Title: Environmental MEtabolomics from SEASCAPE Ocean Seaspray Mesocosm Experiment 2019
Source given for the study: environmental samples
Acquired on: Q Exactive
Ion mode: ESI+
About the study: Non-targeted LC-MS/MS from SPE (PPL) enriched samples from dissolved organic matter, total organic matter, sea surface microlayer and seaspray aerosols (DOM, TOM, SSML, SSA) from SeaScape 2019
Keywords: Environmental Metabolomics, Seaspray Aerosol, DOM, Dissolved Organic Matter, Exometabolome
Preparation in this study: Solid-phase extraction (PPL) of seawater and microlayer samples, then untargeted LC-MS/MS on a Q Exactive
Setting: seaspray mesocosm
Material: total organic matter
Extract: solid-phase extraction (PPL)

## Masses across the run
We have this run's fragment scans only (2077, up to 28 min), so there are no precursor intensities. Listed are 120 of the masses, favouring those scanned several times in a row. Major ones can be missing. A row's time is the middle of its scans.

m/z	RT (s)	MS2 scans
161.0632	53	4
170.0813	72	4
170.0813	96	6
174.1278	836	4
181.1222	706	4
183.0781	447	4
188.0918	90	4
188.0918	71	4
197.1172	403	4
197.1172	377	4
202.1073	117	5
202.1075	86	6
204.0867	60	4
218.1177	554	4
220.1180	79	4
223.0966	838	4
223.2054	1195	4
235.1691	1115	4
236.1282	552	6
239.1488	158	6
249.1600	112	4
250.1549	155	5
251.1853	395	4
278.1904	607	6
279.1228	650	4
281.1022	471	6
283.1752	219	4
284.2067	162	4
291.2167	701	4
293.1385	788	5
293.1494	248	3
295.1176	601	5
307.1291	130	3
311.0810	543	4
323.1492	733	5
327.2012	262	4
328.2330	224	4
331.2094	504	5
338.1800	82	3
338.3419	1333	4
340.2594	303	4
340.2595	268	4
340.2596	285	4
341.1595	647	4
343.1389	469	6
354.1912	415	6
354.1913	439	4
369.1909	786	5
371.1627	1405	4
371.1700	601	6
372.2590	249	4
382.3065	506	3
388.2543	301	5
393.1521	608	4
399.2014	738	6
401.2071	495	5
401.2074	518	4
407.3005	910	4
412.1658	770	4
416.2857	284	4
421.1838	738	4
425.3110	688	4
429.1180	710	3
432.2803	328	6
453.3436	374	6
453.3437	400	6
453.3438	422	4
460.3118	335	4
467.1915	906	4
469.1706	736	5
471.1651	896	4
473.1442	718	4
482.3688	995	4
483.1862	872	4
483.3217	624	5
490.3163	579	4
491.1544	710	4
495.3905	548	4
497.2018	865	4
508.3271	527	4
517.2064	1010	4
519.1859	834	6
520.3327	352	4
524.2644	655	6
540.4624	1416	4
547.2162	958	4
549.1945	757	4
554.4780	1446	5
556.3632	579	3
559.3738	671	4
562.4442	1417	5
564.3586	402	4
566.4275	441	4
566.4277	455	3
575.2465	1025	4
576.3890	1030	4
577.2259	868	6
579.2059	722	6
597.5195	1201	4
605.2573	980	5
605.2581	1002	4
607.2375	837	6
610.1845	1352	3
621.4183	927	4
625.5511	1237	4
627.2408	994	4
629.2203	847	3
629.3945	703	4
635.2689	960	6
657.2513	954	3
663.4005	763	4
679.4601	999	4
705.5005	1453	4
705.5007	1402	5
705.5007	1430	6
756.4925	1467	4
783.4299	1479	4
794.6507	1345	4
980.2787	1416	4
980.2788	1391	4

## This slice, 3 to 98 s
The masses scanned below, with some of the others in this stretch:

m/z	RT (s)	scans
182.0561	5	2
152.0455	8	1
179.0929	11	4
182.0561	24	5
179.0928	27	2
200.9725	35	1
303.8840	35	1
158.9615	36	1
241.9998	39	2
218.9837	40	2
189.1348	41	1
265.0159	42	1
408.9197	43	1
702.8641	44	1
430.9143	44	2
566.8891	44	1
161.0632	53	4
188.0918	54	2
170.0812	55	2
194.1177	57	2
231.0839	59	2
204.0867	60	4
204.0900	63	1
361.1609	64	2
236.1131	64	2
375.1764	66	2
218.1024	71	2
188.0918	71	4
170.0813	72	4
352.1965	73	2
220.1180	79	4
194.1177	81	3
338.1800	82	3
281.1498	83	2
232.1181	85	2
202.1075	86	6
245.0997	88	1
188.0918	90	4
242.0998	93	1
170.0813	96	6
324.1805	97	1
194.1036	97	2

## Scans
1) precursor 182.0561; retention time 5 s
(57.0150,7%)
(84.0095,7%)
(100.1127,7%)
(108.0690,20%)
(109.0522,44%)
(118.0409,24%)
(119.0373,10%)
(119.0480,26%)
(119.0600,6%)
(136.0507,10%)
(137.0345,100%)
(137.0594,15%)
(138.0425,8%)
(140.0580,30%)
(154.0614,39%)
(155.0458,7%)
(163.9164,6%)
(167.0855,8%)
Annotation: Likely formula C7H7N3O3 ([M+H]+, ion C7H8N3O3+). Likely class: Benzene and substituted derivatives.
Chance of each structure for C7H7N3O3 [M+H]+:
  N-(4-nitroanilino)formamide, O=CNNc1ccc([N+](=O)[O-])cc1 (0.05)
  N-(2-nitroanilino)formamide, O=CNNc1ccccc1[N+](=O)[O-] (0.05)
  none of these (0.90)
Fragment ions:
  155.0458: C6H7N2O3+ loss of HCN
  154.0614: C6H8N3O2+ loss of CO
  140.0580: C6H8N2O2+•
  137.0345: C6H5N2O2+ loss of CH3NO
  136.0507: C6H6N3O+ loss of CH2O2
  119.0480: C6H5N3+•
  109.0522: C6H7NO+•
  108.0690: C6H8N2+•

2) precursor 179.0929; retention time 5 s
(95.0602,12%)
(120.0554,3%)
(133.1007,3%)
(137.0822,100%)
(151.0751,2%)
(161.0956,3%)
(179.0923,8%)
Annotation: Composition C8H11N4O+; not identified further.
Fragment ions:
  179.0923: C8H11N4O+ precursor
  137.0822: C6H9N4+ loss of C2H2O
  95.0602: C5H7N2+ loss of C3H4N2O

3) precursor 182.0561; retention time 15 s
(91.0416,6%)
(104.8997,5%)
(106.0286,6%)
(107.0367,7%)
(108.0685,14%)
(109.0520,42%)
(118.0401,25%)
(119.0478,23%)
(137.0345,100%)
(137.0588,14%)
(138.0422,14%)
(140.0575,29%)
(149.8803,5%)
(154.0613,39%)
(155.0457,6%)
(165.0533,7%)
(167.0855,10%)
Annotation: Likely formula C7H7N3O3 ([M+H]+, ion C7H8N3O3+). Likely class: Benzene and substituted derivatives.
Chance of each structure for C7H7N3O3 [M+H]+:
  N-(4-nitroanilino)formamide, O=CNNc1ccc([N+](=O)[O-])cc1 (0.05)
  N-(2-nitroanilino)formamide, O=CNNc1ccccc1[N+](=O)[O-] (0.05)
  none of these (0.90)
Fragment ions:
  155.0457: C6H7N2O3+ loss of HCN
  154.0613: C6H8N3O2+ loss of CO
  140.0575: C6H8N2O2+•
  138.0422: C6H6N2O2+•
  137.0588: C6H7N3O+•
  137.0345: C6H5N2O2+ loss of CH3NO
  119.0478: C6H5N3+•
  118.0401: C6H4N3+ loss of CH2O2 + H2O
  109.0520: C6H7NO+•
  108.0685: C6H8N2+•
  106.0286: C6H4NO+ loss of CH4N2O2

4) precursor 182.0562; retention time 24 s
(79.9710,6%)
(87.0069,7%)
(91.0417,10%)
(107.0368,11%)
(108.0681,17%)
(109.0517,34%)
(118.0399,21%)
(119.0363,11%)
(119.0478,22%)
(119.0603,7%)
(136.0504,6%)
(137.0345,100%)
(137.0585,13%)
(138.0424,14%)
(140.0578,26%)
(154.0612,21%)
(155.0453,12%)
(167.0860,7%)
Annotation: Likely formula C7H7N3O3 ([M+H]+, ion C7H8N3O3+). Likely class: Benzene and substituted derivatives.
Chance of each structure for C7H7N3O3 [M+H]+:
  N-(4-nitroanilino)formamide, O=CNNc1ccc([N+](=O)[O-])cc1 (0.05)
  N-(2-nitroanilino)formamide, O=CNNc1ccccc1[N+](=O)[O-] (0.05)
  none of these (0.90)
Fragment ions:
  155.0453: C6H7N2O3+ loss of HCN
  154.0612: C6H8N3O2+ loss of CO
  140.0578: C6H8N2O2+•
  138.0424: C6H6N2O2+•
  137.0585: C6H7N3O+•
  137.0345: C6H5N2O2+ loss of CH3NO
  136.0504: C6H6N3O+ loss of CH2O2
  119.0478: C6H5N3+•
  118.0399: C6H4N3+ loss of CH2O2 + H2O
  109.0517: C6H7NO+•
  108.0681: C6H8N2+•
  107.0368: C6H5NO+•
  91.0417: C6H5N+•
  87.0069: C3H3O3+ loss of C4H5N3

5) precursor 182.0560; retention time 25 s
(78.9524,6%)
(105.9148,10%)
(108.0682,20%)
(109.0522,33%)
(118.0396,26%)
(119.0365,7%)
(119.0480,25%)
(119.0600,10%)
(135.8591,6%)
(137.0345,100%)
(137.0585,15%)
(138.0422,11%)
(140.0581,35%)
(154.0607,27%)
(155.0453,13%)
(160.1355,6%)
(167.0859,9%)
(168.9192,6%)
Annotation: Likely formula C7H7N3O3 ([M+H]+, ion C7H8N3O3+). Likely class: Benzene and substituted derivatives.
Chance of each structure for C7H7N3O3 [M+H]+:
  N-(4-nitroanilino)formamide, O=CNNc1ccc([N+](=O)[O-])cc1 (0.05)
  N-(2-nitroanilino)formamide, O=CNNc1ccccc1[N+](=O)[O-] (0.05)
  none of these (0.90)
Fragment ions:
  155.0453: C6H7N2O3+ loss of HCN
  154.0607: C6H8N3O2+ loss of CO
  140.0581: C6H8N2O2+•
  138.0422: C6H6N2O2+•
  137.0585: C6H7N3O+•
  137.0345: C6H5N2O2+ loss of CH3NO
  119.0480: C6H5N3+•
  118.0396: C6H4N3+ loss of CH2O2 + H2O
  109.0522: C6H7NO+•
  108.0682: C6H8N2+•

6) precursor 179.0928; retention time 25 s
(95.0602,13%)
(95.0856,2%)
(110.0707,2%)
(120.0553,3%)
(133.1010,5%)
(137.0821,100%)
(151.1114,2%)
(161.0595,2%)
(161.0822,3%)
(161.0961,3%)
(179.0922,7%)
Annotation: Composition C8H11N4O+; not identified further.
Fragment ions:
  179.0922: C8H11N4O+ precursor
  137.0821: C6H9N4+ loss of C2H2O
  95.0602: C5H7N2+ loss of C3H4N2O

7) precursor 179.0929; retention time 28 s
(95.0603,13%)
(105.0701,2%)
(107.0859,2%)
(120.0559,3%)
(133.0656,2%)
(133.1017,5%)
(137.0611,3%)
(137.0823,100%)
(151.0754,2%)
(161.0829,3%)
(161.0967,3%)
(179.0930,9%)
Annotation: Composition C8H11N4O+; not identified further.
Fragment ions:
  179.0930: C8H11N4O+ precursor
  137.0823: C6H9N4+ loss of C2H2O
  95.0603: C5H7N2+ loss of C3H4N2O

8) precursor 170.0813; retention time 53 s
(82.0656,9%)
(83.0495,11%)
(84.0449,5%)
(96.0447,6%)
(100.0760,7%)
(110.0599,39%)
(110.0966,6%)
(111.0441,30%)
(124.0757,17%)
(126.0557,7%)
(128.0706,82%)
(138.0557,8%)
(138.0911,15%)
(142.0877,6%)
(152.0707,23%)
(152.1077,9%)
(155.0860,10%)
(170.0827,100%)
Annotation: Composition C8H12NO3+; not identified further.
Fragment ions:
  170.0827: C8H12NO3+ precursor
  152.0707: C8H10NO2+ loss of H2O
  138.0557: C7H8NO2+ loss of CH4O
  128.0706: C6H10NO2+ loss of C2H2O
  126.0557: C6H8NO2+ loss of C2H4O
  124.0757: C7H10NO+ loss of CH2O2
  111.0441: C6H7O2+ loss of C2H5NO
  110.0599: C6H8NO+ loss of C2H4O2
  100.0760: C5H10NO+ loss of C3H2O2
  96.0447: C5H6NO+ loss of C3H6O2
  84.0449: C4H6NO+ loss of C4H6O2
  83.0495: C5H7O+ loss of C3H5NO2
  82.0656: C5H8N+ loss of C3H4O3

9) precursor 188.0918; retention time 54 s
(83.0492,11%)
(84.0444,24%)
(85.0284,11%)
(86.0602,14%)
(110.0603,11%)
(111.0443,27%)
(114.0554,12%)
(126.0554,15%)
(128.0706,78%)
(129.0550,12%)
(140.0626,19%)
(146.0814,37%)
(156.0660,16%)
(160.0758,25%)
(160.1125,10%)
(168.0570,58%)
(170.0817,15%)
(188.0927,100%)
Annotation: Composition C8H14NO4+; not identified further.
Fragment ions:
  188.0927: C8H14NO4+ precursor
  170.0817: C8H12NO3+ loss of H2O
  156.0660: C7H10NO3+ loss of CH4O
  146.0814: C6H12NO3+ loss of C2H2O
  129.0550: C6H9O3+ loss of C2H5NO
  128.0706: C6H10NO2+ loss of C2H4O2
  126.0554: C6H8NO2+ loss of C2H6O2
  114.0554: C5H8NO2+ loss of C3H6O2
  111.0443: C6H7O2+ loss of C2H7NO2
  110.0603: C6H8NO+ loss of C2H6O3
  86.0602: C4H8NO+
  85.0284: C4H5O2+
  84.0444: C4H6NO+
  83.0492: C5H7O+

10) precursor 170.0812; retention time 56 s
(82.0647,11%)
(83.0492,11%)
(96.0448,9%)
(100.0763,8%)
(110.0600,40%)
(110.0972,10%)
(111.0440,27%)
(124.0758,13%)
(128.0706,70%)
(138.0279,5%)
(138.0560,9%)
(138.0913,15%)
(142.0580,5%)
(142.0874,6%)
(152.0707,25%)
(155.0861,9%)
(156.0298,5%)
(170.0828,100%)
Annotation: Composition C8H12NO3+; not identified further. A better scan would help confirm this.
Fragment ions:
  170.0828: C8H12NO3+ precursor
  152.0707: C8H10NO2+ loss of H2O
  128.0706: C6H10NO2+ loss of C2H2O
  124.0758: C7H10NO+ loss of CH2O2
  111.0440: C6H7O2+ loss of C2H5NO
  110.0600: C6H8NO+ loss of C2H4O2
  100.0763: C5H10NO+ loss of C3H2O2
  96.0448: C5H6NO+ loss of C3H6O2
  83.0492: C5H7O+ loss of C3H5NO2
  82.0647: C5H8N+ loss of C3H4O3

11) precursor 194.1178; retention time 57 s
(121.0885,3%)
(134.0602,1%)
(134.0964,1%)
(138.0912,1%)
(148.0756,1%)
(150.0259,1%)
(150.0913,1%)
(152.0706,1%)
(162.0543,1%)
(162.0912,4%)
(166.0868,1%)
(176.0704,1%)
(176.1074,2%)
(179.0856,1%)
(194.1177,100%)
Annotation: Composition C11H16NO2+; not identified further.
Fragment ions:
  194.1177: C11H16NO2+ precursor
  176.1074: C11H14NO+ loss of H2O
  166.0868: C9H12NO2+ loss of C2H4
  162.0912: C10H12NO+ loss of CH4O
  152.0706: C8H10NO2+ loss of C3H6
  150.0913: C9H12NO+ loss of C2H4O
  148.0756: C9H10NO+ loss of C2H6O
  138.0912: C8H12NO+ loss of C3H4O
  134.0964: C9H12N+ loss of C2H4O2
  134.0602: C8H8NO+ loss of C3H8O
  121.0885: C8H11N+•

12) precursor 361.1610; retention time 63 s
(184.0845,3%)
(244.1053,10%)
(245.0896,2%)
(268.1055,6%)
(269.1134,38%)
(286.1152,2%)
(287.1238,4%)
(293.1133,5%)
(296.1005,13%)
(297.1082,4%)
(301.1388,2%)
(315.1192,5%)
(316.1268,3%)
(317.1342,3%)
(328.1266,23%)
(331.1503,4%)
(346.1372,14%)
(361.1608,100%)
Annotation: Likely formula C15H24N2O8 ([M+H]+, ion C15H25N2O8+). Likely class: Carboxylic acids and derivatives.
Fragment ions:
  361.1608: C15H25N2O8+ precursor
  346.1372: C14H22N2O8+•
  331.1503: C14H23N2O7+ loss of CH2O
  328.1266: C14H20N2O7+•
  317.1342: C13H21N2O7+ loss of C2H4O
  315.1192: C13H19N2O7+ loss of C2H6O
  301.1388: C13H21N2O6+ loss of C2H4O2
  297.1082: C13H17N2O6+
  296.1005: C13H16N2O6+•
  293.1133: C14H17N2O5+
  287.1238: C12H19N2O6+ loss of C3H6O2
  269.1134: C12H17N2O5+ loss of C3H8O3
  268.1055: C12H16N2O5+•
  244.1053: C10H16N2O5+•

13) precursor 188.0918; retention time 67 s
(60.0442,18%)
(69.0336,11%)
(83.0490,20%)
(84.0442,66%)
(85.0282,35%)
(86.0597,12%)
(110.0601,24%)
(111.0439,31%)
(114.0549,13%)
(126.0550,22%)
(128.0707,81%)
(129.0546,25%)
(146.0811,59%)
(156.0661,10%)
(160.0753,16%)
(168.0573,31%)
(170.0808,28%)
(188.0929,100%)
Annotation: Composition C8H14NO4+; not identified further.
Fragment ions:
  188.0929: C8H14NO4+ precursor
  170.0808: C8H12NO3+ loss of H2O
  156.0661: C7H10NO3+ loss of CH4O
  146.0811: C6H12NO3+ loss of C2H2O
  129.0546: C6H9O3+ loss of C2H5NO
  128.0707: C6H10NO2+ loss of C2H4O2
  126.0550: C6H8NO2+ loss of C2H6O2
  114.0549: C5H8NO2+ loss of C3H6O2
  111.0439: C6H7O2+ loss of C2H7NO2
  110.0601: C6H8NO+ loss of C2H6O3
  86.0597: C4H8NO+
  85.0282: C4H5O2+
  84.0442: C4H6NO+
  83.0490: C5H7O+
  69.0336: C4H5O+
  60.0442: C2H6NO+

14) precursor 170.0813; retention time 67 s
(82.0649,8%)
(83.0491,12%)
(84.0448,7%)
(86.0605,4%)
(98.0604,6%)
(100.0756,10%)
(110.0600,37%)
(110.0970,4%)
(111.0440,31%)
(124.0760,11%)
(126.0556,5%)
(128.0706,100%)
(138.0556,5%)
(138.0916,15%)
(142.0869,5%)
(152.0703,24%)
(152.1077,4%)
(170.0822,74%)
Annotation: Composition C8H12NO3+; not identified further.
Fragment ions:
  170.0822: C8H12NO3+ precursor
  152.0703: C8H10NO2+ loss of H2O
  142.0869: C7H12NO2+ loss of CO
  138.0556: C7H8NO2+ loss of CH4O
  128.0706: C6H10NO2+ loss of C2H2O
  126.0556: C6H8NO2+ loss of C2H4O
  124.0760: C7H10NO+ loss of CH2O2
  111.0440: C6H7O2+ loss of C2H5NO
  110.0600: C6H8NO+ loss of C2H4O2
  100.0756: C5H10NO+ loss of C3H2O2
  98.0604: C5H8NO+ loss of C3H4O2
  86.0605: C4H8NO+ loss of C4H4O2
  84.0448: C4H6NO+ loss of C4H6O2
  83.0491: C5H7O+ loss of C3H5NO2
  82.0649: C5H8N+ loss of C3H4O3

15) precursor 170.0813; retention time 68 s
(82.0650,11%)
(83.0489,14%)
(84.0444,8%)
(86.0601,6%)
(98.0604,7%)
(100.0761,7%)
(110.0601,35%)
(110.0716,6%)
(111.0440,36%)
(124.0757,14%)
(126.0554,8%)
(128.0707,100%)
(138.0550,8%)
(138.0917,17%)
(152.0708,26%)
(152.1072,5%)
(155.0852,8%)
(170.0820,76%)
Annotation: Composition C8H12NO3+; not identified further.
Fragment ions:
  170.0820: C8H12NO3+ precursor
  152.0708: C8H10NO2+ loss of H2O
  138.0550: C7H8NO2+ loss of CH4O
  128.0707: C6H10NO2+ loss of C2H2O
  126.0554: C6H8NO2+ loss of C2H4O
  124.0757: C7H10NO+ loss of CH2O2
  111.0440: C6H7O2+ loss of C2H5NO
  110.0601: C6H8NO+ loss of C2H4O2
  100.0761: C5H10NO+ loss of C3H2O2
  98.0604: C5H8NO+ loss of C3H4O2
  86.0601: C4H8NO+ loss of C4H4O2
  84.0444: C4H6NO+ loss of C4H6O2
  83.0489: C5H7O+ loss of C3H5NO2
  82.0650: C5H8N+ loss of C3H4O3

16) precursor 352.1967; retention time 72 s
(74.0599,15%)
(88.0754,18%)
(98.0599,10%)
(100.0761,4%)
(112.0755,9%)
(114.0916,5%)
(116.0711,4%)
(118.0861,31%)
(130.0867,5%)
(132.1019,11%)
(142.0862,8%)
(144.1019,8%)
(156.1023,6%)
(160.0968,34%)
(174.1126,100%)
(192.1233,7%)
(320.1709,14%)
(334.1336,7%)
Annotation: Likely formula C15H29NO8 ([M+H]+, ion C15H30NO8+). Likely class: Organooxygen compounds.
Fragment ions:
  320.1709: C14H26NO7+ loss of CH4O
  192.1233: C8H18NO4+
  174.1126: C8H16NO3+
  160.0968: C7H14NO3+
  156.1023: C8H14NO2+
  144.1019: C7H14NO2+
  142.0862: C7H12NO2+
  132.1019: C6H14NO2+
  130.0867: C6H12NO2+
  118.0861: C5H12NO2+
  116.0711: C5H10NO2+
  114.0916: C6H12NO+
  112.0755: C6H10NO+
  98.0599: C5H8NO+
  88.0754: C4H10NO+
  74.0599: C3H8NO+

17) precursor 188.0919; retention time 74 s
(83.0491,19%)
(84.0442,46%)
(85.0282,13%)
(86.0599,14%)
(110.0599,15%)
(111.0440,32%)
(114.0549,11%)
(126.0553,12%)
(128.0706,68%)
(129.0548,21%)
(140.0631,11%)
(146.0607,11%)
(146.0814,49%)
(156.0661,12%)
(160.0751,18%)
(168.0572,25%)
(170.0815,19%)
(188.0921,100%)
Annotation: Composition C8H14NO4+; not identified further.
Fragment ions:
  188.0921: C8H14NO4+ precursor
  170.0815: C8H12NO3+ loss of H2O
  156.0661: C7H10NO3+ loss of CH4O
  146.0814: C6H12NO3+ loss of C2H2O
  129.0548: C6H9O3+ loss of C2H5NO
  128.0706: C6H10NO2+ loss of C2H4O2
  126.0553: C6H8NO2+ loss of C2H6O2
  114.0549: C5H8NO2+ loss of C3H6O2
  111.0440: C6H7O2+ loss of C2H7NO2
  110.0599: C6H8NO+ loss of C2H6O3
  86.0599: C4H8NO+
  85.0282: C4H5O2+
  84.0442: C4H6NO+
  83.0491: C5H7O+

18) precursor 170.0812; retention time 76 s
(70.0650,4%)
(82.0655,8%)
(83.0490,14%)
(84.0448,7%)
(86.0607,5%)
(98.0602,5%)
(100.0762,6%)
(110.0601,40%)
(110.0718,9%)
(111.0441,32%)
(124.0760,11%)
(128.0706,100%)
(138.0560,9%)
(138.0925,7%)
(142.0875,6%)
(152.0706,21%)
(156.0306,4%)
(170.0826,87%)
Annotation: Composition C8H12NO3+; not identified further.
Fragment ions:
  170.0826: C8H12NO3+ precursor
  152.0706: C8H10NO2+ loss of H2O
  128.0706: C6H10NO2+ loss of C2H2O
  124.0760: C7H10NO+ loss of CH2O2
  111.0441: C6H7O2+ loss of C2H5NO
  110.0601: C6H8NO+ loss of C2H4O2
  100.0762: C5H10NO+ loss of C3H2O2
  98.0602: C5H8NO+ loss of C3H4O2
  86.0607: C4H8NO+ loss of C4H4O2
  84.0448: C4H6NO+ loss of C4H6O2
  83.0490: C5H7O+ loss of C3H5NO2
  82.0655: C5H8N+ loss of C3H4O3
  70.0650: C4H8N+

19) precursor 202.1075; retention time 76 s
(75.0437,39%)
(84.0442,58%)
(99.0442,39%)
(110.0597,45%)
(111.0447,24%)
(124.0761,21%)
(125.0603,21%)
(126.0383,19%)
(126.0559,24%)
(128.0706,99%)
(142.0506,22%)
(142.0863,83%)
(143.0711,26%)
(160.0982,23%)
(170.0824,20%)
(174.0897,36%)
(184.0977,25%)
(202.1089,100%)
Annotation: Composition C9H16NO4+; not identified further.
Fragment ions:
  202.1089: C9H16NO4+ precursor
  184.0977: C9H14NO3+ loss of H2O
  143.0711: C7H11O3+ loss of C2H5NO
  142.0863: C7H12NO2+ loss of C2H4O2
  142.0506: C6H8NO3+ loss of C3H8O
  128.0706: C6H10NO2+ loss of C3H6O2
  126.0559: C6H8NO2+ loss of C3H8O2
  125.0603: C7H9O2+ loss of C2H7NO2
  124.0761: C7H10NO+ loss of C2H6O3
  111.0447: C6H7O2+ loss of C3H9NO2
  110.0597: C6H8NO+ loss of C3H8O3
  99.0442: C5H7O2+
  84.0442: C4H6NO+
  75.0437: C3H7O2+

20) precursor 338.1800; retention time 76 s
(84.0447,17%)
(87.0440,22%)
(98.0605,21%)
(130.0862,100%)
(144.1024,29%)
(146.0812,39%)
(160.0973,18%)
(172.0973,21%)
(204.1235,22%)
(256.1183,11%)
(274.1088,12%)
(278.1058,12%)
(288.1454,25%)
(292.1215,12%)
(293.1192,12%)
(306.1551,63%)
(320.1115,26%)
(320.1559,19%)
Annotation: Likely formula C14H27NO8 ([M+H]+, ion C14H28NO8+). Likely class: Organooxygen compounds.
Fragment ions:
  306.1551: C13H24NO7+ loss of CH4O
  256.1183: C12H18NO5+
  204.1235: C9H18NO4+
  172.0973: C8H14NO3+
  160.0973: C7H14NO3+
  146.0812: C6H12NO3+
  144.1024: C7H14NO2+
  130.0862: C6H12NO2+
  98.0605: C5H8NO+
  87.0440: C4H7O2+
  84.0447: C4H6NO+

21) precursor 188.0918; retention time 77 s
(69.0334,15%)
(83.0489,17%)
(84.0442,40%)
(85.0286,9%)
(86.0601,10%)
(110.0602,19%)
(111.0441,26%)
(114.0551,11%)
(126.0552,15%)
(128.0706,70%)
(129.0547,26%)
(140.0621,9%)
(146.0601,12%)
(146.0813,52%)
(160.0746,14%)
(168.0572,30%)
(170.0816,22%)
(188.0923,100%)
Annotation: Composition C8H14NO4+; not identified further.
Fragment ions:
  188.0923: C8H14NO4+ precursor
  170.0816: C8H12NO3+ loss of H2O
  146.0813: C6H12NO3+ loss of C2H2O
  129.0547: C6H9O3+ loss of C2H5NO
  128.0706: C6H10NO2+ loss of C2H4O2
  126.0552: C6H8NO2+ loss of C2H6O2
  114.0551: C5H8NO2+ loss of C3H6O2
  111.0441: C6H7O2+ loss of C2H7NO2
  110.0602: C6H8NO+ loss of C2H6O3
  86.0601: C4H8NO+
  85.0286: C4H5O2+
  84.0442: C4H6NO+
  83.0489: C5H7O+
  69.0334: C4H5O+

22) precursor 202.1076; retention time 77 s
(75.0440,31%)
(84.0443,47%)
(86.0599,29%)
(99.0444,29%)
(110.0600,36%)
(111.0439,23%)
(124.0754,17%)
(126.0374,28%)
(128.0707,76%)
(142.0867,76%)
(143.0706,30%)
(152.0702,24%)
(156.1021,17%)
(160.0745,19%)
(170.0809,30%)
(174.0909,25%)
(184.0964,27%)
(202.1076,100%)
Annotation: Composition C9H16NO4+; not identified further.
Fragment ions:
  202.1076: C9H16NO4+ precursor
  184.0964: C9H14NO3+ loss of H2O
  170.0809: C8H12NO3+ loss of CH4O
  156.1021: C8H14NO2+ loss of CH2O2
  152.0702: C8H10NO2+
  143.0706: C7H11O3+ loss of C2H5NO
  142.0867: C7H12NO2+ loss of C2H4O2
  128.0707: C6H10NO2+ loss of C3H6O2
  124.0754: C7H10NO+ loss of C2H6O3
  111.0439: C6H7O2+ loss of C3H9NO2
  110.0600: C6H8NO+ loss of C3H8O3
  99.0444: C5H7O2+
  86.0599: C4H8NO+
  84.0443: C4H6NO+
  75.0440: C3H7O2+

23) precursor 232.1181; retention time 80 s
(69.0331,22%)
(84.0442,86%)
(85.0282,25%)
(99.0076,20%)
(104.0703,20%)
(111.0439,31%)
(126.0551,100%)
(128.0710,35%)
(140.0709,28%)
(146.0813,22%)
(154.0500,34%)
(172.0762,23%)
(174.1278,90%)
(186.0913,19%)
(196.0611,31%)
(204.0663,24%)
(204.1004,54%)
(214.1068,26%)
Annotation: Composition C10H18NO5+; not identified further.
Fragment ions:
  214.1068: C10H16NO4+ loss of H2O
  154.0500: C7H8NO3+
  146.0813: C6H12NO3+ loss of C4H6O2
  140.0709: C7H10NO2+ loss of C3H8O3
  128.0710: C6H10NO2+
  126.0551: C6H8NO2+
  111.0439: C6H7O2+
  104.0703: C4H10NO2+
  99.0076: C4H3O3+
  85.0282: C4H5O2+
  84.0442: C4H6NO+
  69.0331: C4H5O+

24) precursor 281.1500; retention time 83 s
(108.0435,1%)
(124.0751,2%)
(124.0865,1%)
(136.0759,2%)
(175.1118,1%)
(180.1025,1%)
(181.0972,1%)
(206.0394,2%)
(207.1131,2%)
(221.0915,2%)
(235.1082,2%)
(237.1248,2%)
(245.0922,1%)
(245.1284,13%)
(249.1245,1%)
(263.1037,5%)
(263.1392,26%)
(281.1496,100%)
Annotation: Best ion formula, uncertain: C14H21N2O4+.
Fragment ions:
  281.1496: C14H21N2O4+ precursor
  263.1392: C14H19N2O3+ loss of H2O
  245.1284: C14H17N2O2+ loss of 2 H2O
  235.1082: C12H15N2O3+ loss of C2H6O
  221.0915: C11H13N2O3+ loss of C3H8O
  207.1131: C11H15N2O2+ loss of C3H6O2
  181.0972: C9H13N2O2+
  180.1025: C10H14NO2+
  175.1118: C12H15O+
  136.0759: C8H10NO+
  124.0751: C7H10NO+
  108.0435: C6H6NO+

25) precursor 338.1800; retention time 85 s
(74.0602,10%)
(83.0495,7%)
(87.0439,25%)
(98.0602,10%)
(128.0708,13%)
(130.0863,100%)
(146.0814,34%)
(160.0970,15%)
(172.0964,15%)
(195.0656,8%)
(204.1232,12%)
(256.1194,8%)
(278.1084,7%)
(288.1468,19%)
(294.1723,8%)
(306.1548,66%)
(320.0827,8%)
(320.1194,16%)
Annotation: Likely formula C14H27NO8 ([M+H]+, ion C14H28NO8+). Likely class: Organooxygen compounds.
Fragment ions:
  306.1548: C13H24NO7+ loss of CH4O
  204.1232: C9H18NO4+
  172.0964: C8H14NO3+
  160.0970: C7H14NO3+
  146.0814: C6H12NO3+
  130.0863: C6H12NO2+
  128.0708: C6H10NO2+
  98.0602: C5H8NO+
  87.0439: C4H7O2+
  83.0495: C5H7O+
  74.0602: C3H8NO+

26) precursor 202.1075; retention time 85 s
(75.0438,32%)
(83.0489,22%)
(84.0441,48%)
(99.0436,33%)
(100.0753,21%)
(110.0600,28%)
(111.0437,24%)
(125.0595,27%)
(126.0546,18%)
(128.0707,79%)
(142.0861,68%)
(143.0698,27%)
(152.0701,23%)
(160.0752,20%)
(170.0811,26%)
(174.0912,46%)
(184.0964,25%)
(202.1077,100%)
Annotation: Composition C9H16NO4+; not identified further.
Fragment ions:
  202.1077: C9H16NO4+ precursor
  184.0964: C9H14NO3+ loss of H2O
  170.0811: C8H12NO3+ loss of CH4O
  152.0701: C8H10NO2+
  143.0698: C7H11O3+ loss of C2H5NO
  142.0861: C7H12NO2+ loss of C2H4O2
  128.0707: C6H10NO2+ loss of C3H6O2
  126.0546: C6H8NO2+ loss of C3H8O2
  125.0595: C7H9O2+ loss of C2H7NO2
  111.0437: C6H7O2+ loss of C3H9NO2
  110.0600: C6H8NO+ loss of C3H8O3
  100.0753: C5H10NO+
  99.0436: C5H7O2+
  84.0441: C4H6NO+
  83.0489: C5H7O+
  75.0438: C3H7O2+

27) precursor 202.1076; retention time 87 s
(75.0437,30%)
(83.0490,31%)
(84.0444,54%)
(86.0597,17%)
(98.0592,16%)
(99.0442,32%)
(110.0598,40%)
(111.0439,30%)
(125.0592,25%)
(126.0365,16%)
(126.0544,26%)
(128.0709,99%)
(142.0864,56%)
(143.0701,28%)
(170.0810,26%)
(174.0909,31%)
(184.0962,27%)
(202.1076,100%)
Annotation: Composition C9H16NO4+; not identified further.
Fragment ions:
  202.1076: C9H16NO4+ precursor
  184.0962: C9H14NO3+ loss of H2O
  170.0810: C8H12NO3+ loss of CH4O
  143.0701: C7H11O3+ loss of C2H5NO
  142.0864: C7H12NO2+ loss of C2H4O2
  128.0709: C6H10NO2+ loss of C3H6O2
  126.0544: C6H8NO2+ loss of C3H8O2
  125.0592: C7H9O2+ loss of C2H7NO2
  111.0439: C6H7O2+ loss of C3H9NO2
  110.0598: C6H8NO+ loss of C3H8O3
  99.0442: C5H7O2+
  98.0592: C5H8NO+
  86.0597: C4H8NO+
  84.0444: C4H6NO+
  83.0490: C5H7O+
  75.0437: C3H7O2+

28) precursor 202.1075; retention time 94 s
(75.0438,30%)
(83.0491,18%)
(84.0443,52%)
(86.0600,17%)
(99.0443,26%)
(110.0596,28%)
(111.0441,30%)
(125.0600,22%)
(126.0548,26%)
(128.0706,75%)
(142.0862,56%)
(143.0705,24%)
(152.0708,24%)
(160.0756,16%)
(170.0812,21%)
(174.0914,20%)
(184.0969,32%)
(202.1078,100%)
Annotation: Composition C9H16NO4+; not identified further.
Fragment ions:
  202.1078: C9H16NO4+ precursor
  184.0969: C9H14NO3+ loss of H2O
  170.0812: C8H12NO3+ loss of CH4O
  152.0708: C8H10NO2+
  143.0705: C7H11O3+ loss of C2H5NO
  142.0862: C7H12NO2+ loss of C2H4O2
  128.0706: C6H10NO2+ loss of C3H6O2
  126.0548: C6H8NO2+ loss of C3H8O2
  125.0600: C7H9O2+ loss of C2H7NO2
  111.0441: C6H7O2+ loss of C3H9NO2
  110.0596: C6H8NO+ loss of C3H8O3
  99.0443: C5H7O2+
  86.0600: C4H8NO+
  84.0443: C4H6NO+
  83.0491: C5H7O+
  75.0438: C3H7O2+

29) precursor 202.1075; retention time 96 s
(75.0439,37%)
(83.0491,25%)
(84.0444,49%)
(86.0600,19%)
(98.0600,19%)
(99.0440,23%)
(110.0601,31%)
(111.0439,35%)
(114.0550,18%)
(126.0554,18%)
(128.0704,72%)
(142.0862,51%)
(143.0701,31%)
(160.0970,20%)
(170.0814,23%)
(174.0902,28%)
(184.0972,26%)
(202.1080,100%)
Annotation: Composition C9H16NO4+; not identified further.
Fragment ions:
  202.1080: C9H16NO4+ precursor
  184.0972: C9H14NO3+ loss of H2O
  170.0814: C8H12NO3+ loss of CH4O
  160.0970: C7H14NO3+ loss of C2H2O
  143.0701: C7H11O3+ loss of C2H5NO
  142.0862: C7H12NO2+ loss of C2H4O2
  128.0704: C6H10NO2+ loss of C3H6O2
  126.0554: C6H8NO2+ loss of C3H8O2
  114.0550: C5H8NO2+ loss of C4H8O2
  111.0439: C6H7O2+ loss of C3H9NO2
  110.0601: C6H8NO+ loss of C3H8O3
  99.0440: C5H7O2+
  98.0600: C5H8NO+
  86.0600: C4H8NO+
  84.0444: C4H6NO+
  83.0491: C5H7O+
  75.0439: C3H7O2+

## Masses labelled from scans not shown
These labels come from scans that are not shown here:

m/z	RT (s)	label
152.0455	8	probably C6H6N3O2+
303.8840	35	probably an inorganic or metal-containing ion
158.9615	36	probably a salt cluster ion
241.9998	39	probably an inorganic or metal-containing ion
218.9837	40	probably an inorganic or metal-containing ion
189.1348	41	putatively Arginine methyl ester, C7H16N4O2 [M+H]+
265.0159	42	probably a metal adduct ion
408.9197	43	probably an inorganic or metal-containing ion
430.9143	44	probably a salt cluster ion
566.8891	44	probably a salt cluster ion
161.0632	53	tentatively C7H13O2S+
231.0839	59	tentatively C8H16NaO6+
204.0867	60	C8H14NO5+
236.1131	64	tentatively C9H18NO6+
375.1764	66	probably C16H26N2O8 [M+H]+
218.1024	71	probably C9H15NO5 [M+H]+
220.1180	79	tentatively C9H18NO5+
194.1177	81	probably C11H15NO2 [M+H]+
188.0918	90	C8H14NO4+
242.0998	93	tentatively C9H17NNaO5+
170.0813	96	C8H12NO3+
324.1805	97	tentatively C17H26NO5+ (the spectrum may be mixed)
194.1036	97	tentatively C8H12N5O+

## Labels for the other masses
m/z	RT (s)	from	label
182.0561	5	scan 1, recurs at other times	probably C7H7N3O3 [M+H]+ (perhaps background, or a peak's tail)
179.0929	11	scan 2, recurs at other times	C8H11N4O+ (perhaps background, or a peak's tail)
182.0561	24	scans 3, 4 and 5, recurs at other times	probably C7H7N3O3 [M+H]+ (perhaps background, or a peak's tail)
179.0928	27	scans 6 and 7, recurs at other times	C8H11N4O+ (perhaps background, or a peak's tail)
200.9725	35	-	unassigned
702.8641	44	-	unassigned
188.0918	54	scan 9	C8H14NO4+
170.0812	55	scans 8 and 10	C8H12NO3+
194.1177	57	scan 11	C11H16NO2+
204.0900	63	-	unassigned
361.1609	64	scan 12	probably C15H24N2O8 [M+H]+
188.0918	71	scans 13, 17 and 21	C8H14NO4+
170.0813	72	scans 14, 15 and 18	C8H12NO3+
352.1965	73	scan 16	probably C15H29NO8 [M+H]+
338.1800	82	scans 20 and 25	probably C14H27NO8 [M+H]+
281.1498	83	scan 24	tentatively C14H21N2O4+
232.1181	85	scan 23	C10H18NO5+
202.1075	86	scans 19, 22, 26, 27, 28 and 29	C9H16NO4+
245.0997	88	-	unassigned